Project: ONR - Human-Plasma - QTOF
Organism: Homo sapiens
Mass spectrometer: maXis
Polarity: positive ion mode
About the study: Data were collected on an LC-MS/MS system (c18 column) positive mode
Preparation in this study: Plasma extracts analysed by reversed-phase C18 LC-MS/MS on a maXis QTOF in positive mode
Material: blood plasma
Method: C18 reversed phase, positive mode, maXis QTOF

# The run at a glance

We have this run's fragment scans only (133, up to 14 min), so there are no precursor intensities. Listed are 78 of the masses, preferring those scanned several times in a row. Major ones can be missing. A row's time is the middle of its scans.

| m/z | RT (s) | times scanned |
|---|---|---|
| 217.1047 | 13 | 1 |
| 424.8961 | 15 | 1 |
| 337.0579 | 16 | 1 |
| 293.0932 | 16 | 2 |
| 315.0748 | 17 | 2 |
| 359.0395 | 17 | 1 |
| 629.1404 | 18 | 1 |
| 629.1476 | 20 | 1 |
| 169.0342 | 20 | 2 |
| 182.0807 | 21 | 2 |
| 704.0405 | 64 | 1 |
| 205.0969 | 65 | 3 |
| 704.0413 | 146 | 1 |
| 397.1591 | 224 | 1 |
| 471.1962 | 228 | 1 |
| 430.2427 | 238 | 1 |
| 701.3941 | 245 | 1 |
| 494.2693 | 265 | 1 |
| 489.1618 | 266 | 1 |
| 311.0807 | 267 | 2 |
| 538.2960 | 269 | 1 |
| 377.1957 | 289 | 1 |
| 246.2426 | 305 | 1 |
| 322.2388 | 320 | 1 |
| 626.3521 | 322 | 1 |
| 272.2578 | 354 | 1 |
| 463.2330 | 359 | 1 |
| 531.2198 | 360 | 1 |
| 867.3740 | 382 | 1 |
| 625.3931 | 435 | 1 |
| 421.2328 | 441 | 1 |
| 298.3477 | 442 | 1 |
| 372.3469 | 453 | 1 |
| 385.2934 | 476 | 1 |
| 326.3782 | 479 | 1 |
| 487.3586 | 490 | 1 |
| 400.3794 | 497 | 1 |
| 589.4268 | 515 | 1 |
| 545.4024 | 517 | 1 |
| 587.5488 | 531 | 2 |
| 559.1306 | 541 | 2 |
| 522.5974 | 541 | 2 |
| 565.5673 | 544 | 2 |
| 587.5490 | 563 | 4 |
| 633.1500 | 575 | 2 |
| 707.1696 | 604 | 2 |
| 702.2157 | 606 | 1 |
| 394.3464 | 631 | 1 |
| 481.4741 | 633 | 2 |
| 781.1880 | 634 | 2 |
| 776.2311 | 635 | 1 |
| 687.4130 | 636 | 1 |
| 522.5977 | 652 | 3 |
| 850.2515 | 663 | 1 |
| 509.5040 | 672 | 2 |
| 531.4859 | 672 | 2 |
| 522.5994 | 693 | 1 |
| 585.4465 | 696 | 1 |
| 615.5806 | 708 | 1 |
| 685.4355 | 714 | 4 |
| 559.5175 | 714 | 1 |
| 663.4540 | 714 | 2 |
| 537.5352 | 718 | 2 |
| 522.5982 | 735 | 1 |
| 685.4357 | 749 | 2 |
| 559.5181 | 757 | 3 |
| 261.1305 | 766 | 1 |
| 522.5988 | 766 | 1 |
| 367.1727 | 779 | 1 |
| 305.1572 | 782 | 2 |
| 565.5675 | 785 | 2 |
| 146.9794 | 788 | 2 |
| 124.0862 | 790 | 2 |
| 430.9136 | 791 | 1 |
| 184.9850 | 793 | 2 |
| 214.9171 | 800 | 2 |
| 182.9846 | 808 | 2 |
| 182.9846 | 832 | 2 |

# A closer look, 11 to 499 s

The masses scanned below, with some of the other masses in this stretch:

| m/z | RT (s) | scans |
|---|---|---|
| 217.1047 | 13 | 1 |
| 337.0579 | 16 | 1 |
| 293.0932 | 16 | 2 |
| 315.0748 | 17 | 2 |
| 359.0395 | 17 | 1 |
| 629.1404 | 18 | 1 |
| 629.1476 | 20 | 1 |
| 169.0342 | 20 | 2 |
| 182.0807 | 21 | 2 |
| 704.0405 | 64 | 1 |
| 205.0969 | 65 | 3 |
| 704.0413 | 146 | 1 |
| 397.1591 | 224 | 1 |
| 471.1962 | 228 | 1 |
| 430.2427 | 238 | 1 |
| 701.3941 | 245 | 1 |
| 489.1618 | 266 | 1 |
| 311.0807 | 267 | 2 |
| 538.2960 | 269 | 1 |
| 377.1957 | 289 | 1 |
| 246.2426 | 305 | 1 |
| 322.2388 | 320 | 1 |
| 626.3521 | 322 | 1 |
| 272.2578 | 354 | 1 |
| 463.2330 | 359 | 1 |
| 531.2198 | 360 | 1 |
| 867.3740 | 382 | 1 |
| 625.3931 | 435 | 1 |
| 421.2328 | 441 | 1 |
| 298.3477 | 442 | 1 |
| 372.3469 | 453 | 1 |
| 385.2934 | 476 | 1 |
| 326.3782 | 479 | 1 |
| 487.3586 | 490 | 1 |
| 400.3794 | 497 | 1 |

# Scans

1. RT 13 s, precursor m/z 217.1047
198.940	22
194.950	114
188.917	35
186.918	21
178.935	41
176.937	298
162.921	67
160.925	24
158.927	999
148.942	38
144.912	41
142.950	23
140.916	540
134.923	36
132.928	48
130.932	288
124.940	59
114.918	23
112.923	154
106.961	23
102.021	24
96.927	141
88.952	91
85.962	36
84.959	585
Likely inorganic or metal-containing ion. Estimated probability 0.80.

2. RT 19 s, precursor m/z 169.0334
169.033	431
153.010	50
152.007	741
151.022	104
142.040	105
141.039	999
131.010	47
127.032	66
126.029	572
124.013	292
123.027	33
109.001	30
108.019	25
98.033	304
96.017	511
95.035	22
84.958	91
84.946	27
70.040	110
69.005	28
Neutral losses: NH3 to 152.007, CO to 141.039, HNCO to 126.029, CH3NO to 124.013. No confident formula. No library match.

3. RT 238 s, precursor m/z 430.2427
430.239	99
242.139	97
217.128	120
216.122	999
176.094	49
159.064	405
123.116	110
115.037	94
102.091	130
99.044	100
Likely COC(=O)CCC(=O)OCCN1C(C)(C)CC(OC(=O)CCC(=O)OC)CC1(C)C (C21H35NO8, [M+H]+). Estimated probability 0.78. Likely class: Carboxylic acids and derivatives.
Peak formulas, by exact mass:
99.044 C5H7O2+
102.091 C5H12NO+
123.116 C9H15+
159.064 C7H11O4+ from *CCOC(=O)CCC(=O)OC
216.122 C10H18NO4+
242.139 C12H20NO4+
430.239 precursor
Candidates for C21H35NO8 [M+H]+, with the chance of each:
78% COC(=O)CCC(=O)OCCN1C(C)(C)CC(OC(=O)CCC(=O)OC)CC1(C)C
22% not listed

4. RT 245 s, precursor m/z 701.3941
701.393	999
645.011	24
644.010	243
The ion is C30H62NaO16+. This ion alone may not settle the call.

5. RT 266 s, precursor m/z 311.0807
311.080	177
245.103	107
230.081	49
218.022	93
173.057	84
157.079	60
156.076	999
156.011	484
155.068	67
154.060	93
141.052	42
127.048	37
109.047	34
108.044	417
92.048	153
Likely Sulfadimethoxine, COc1cc(NS(=O)(=O)c2ccc(N)cc2)nc(OC)n1 (C12H14N4O4S, [M+H]+). Estimated probability 0.79. Likely class: Benzene and substituted derivatives.
Peak formulas, by exact mass:
92.048 C6H6N+ from *c1ccc(N)cc1
108.044 C6H6NO+
156.011 C6H6NO2S+ from *S(=O)(=O)c1ccc(N)cc1
156.076 C6H10N3O2+ from *Nc1cc(OC)nc(OC)n1
218.022 C6H8N3O4S+ from *S(=O)(=O)Nc1cc(OC)nc(OC)n1
245.103 C12H13N4O2+ loss of H2O2S
311.080 precursor
Candidates for C12H14N4O4S [M+H]+, with the chance of each:
79% Sulfadimethoxine, COc1cc(NS(=O)(=O)c2ccc(N)cc2)nc(OC)n1
9% sulphamoprine, COc1cc(OC)nc(NS(=O)(=O)c2ccc(N)cc2)n1
5% Sulfadoxine, COc1ncnc(NS(=O)(=O)c2ccc(N)cc2)c1OC
7% not listed

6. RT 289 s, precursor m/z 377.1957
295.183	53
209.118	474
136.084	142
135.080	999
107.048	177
Likely Bisphenol A bis(2,3-dihydroxypropyl) ether, CC(C)(c1ccc(OCC(O)CO)cc1)c1ccc(OCC(O)CO)cc1 (C21H28O6, [M+H]+). Estimated probability 0.85. Likely class: Benzene and substituted derivatives.
Peak formulas, by exact mass:
107.048 C7H7O+
135.080 C9H11O+
209.118 C12H17O3+ from *C(C)(C)c1ccc(OCC(O)CO)cc1
Candidates for C21H28O6 [M+H]+, with the chance of each:
85% Bisphenol A bis(2,3-dihydroxypropyl) ether, CC(C)(c1ccc(OCC(O)CO)cc1)c1ccc(OCC(O)CO)cc1
15% not listed

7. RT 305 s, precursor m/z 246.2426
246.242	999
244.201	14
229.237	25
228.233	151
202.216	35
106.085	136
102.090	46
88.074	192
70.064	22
The ion is C14H32NO2+. A better scan would help confirm this. Estimated probability 0.98.
Peak formulas, by exact mass:
202.216 C12H28NO+ loss of C2H4O
228.233 C14H30NO+ loss of H2O
246.242 precursor

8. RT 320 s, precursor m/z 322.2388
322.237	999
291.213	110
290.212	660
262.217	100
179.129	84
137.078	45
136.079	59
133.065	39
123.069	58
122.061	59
Tentatively methyl 12-(5-hydroxy-6-methyl-2-pyridinyl)dodecanoate, COC(=O)CCCCCCCCCCCc1ccc(O)c(C)n1 or a related isomer (C19H31NO3, [M+H]+). Estimated probability 0.51.
Peak formulas, by exact mass:
122.061 C7H8NO+
133.065 C9H9O+
179.129 C11H17NO+•
262.217 C17H28NO+ loss of C2H4O2
290.212 C18H28NO2+ loss of CH4O
322.237 precursor
Candidates for C19H31NO3 [M+H]+, with the chance of each:
27% methyl 12-(5-hydroxy-6-methyl-2-pyridinyl)dodecanoate, COC(=O)CCCCCCCCCCCc1ccc(O)c(C)n1
73% not listed

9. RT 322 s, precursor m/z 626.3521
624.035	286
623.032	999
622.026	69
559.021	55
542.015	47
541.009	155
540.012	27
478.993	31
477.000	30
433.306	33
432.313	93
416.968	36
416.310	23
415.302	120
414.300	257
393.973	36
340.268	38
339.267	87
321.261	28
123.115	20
Ion C32H52NO11+, likely [M+H]+ of C32H51NO11; structure open. Much of the strong signal is not assigned to this ion.

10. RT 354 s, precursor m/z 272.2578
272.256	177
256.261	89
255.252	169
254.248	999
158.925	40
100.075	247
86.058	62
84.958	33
Ion C16H34NO2+, likely [M+H]+ of C16H33NO2; structure open. Estimated probability 0.81.
Peak formulas, by exact mass:
100.075 C5H10NO+
254.248 C16H32NO+ loss of H2O
272.256 precursor
Candidates for C16H33NO2 [M+H]+, with the chance of each:
11% CCCCCCCCCCCCN1CCOC(O)C1 (in silico)
89% not listed

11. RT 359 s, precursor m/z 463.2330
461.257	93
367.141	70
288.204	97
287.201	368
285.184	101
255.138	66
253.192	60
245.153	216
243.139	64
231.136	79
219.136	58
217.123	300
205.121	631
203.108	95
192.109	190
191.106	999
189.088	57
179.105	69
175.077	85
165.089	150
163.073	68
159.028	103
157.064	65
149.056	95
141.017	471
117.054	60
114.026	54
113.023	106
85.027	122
Neutral losses: C6H8O6 to 287.201. Fragments with one fitting formula: 117.054 C5H9O3+, 113.023 C5H5O3+. No confident formula. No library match.

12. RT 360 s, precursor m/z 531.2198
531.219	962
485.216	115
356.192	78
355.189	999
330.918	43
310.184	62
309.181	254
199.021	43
Ion C26H36NaO10+, likely [M+Na]+ of C26H36O10; structure open. Estimated probability 0.90.
Peak formulas, by exact mass:
199.021 C6H8NaO6+
309.181 C19H26NaO2+
485.216 C25H34NaO8+ loss of CH2O2
531.219 precursor

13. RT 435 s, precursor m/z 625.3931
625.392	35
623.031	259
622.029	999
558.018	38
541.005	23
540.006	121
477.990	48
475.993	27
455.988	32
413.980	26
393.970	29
Tentative composition C34H57O10+. The call may need more than this one scan. Much of the strong signal is not assigned to this ion.

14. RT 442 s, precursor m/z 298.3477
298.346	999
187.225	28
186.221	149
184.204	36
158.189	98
The ion is C20H44N+. A better scan would help confirm this.

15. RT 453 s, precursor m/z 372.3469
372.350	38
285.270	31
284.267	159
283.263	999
Tentatively 2-hexadecanoyloxyethyl-(2-hydroxyethyl)-dimethylazanium, CCCCCCCCCCCCCCCC(=O)OCC[N+](C)(C)CCO or a related isomer (C22H46NO3, [M]+). Estimated probability 0.63. Likely class: Organonitrogen compounds.
Peak formulas, by exact mass:
283.263 C18H35O2+ loss of C4H11NO
372.350 precursor

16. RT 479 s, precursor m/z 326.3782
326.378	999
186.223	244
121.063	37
The ion is C22H48N+. A better scan would help confirm this.

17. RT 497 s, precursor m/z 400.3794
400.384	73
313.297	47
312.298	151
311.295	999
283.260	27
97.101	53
Tentative composition C24H50NO3+. Estimated probability 0.86.
Peak formulas, by exact mass:
97.101 C7H13+
311.295 C20H39O2+ loss of C4H11NO
Candidates for C24H50NO3 [M]+, with the chance of each:
45% 2-hydroxyethyl-dimethyl-(2-octadecanoyloxyethyl)azanium, CCCCCCCCCCCCCCCCCC(=O)OCC[N+](C)(C)CCO
55% not listed

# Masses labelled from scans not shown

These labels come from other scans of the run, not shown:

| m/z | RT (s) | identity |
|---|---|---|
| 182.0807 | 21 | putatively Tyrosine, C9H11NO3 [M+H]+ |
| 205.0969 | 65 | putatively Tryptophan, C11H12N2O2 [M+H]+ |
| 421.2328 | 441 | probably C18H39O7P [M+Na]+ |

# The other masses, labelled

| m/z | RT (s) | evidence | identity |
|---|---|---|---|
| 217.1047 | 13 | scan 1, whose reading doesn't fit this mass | unknown |
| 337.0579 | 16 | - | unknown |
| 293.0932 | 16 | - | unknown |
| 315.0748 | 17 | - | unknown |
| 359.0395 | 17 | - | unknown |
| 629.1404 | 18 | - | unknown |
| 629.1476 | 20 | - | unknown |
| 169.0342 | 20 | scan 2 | unknown |
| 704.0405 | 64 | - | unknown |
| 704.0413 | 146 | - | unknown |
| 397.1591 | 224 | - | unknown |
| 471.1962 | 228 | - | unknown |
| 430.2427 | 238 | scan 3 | likely COC(=O)CCC(=O)OCCN1C(C)(C)CC(OC(=O)CCC(=O)OC)CC1(C)C, C21H35NO8 [M+H]+, usually a lab contaminant |
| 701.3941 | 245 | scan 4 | probably C30H62NaO16+ |
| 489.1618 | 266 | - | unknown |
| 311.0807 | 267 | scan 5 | likely Sulfadimethoxine, C12H14N4O4S [M+H]+, often an added standard |
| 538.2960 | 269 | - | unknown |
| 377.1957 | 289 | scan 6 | likely Bisphenol A bis(2,3-dihydroxypropyl) ether, C21H28O6 [M+H]+, usually a lab contaminant |
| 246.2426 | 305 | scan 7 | probably C14H32NO2+ |
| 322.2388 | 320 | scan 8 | tentatively methyl 12-(5-hydroxy-6-methyl-2-pyridinyl)dodecanoate or an isomer, C19H31NO3 [M+H]+ |
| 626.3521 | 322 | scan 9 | probably C32H51NO11 [M+H]+ (the spectrum may be mixed) |
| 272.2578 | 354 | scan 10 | probably C16H33NO2 [M+H]+ |
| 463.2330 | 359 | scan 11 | unknown |
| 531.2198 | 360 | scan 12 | probably C26H36O10 [M+Na]+ |
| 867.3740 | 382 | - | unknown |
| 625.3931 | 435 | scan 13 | tentatively C34H57O10+ (the spectrum may be mixed) |
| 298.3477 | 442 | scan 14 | probably C20H44N+ |
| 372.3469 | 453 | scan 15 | tentatively 2-hexadecanoyloxyethyl-(2-hydroxyethyl)-dimethylazanium or an isomer, C22H46NO3 [M]+ |
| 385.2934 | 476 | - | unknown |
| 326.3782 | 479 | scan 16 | probably C22H48N+ |
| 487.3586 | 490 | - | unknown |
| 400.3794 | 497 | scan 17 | tentatively C24H50NO3+ |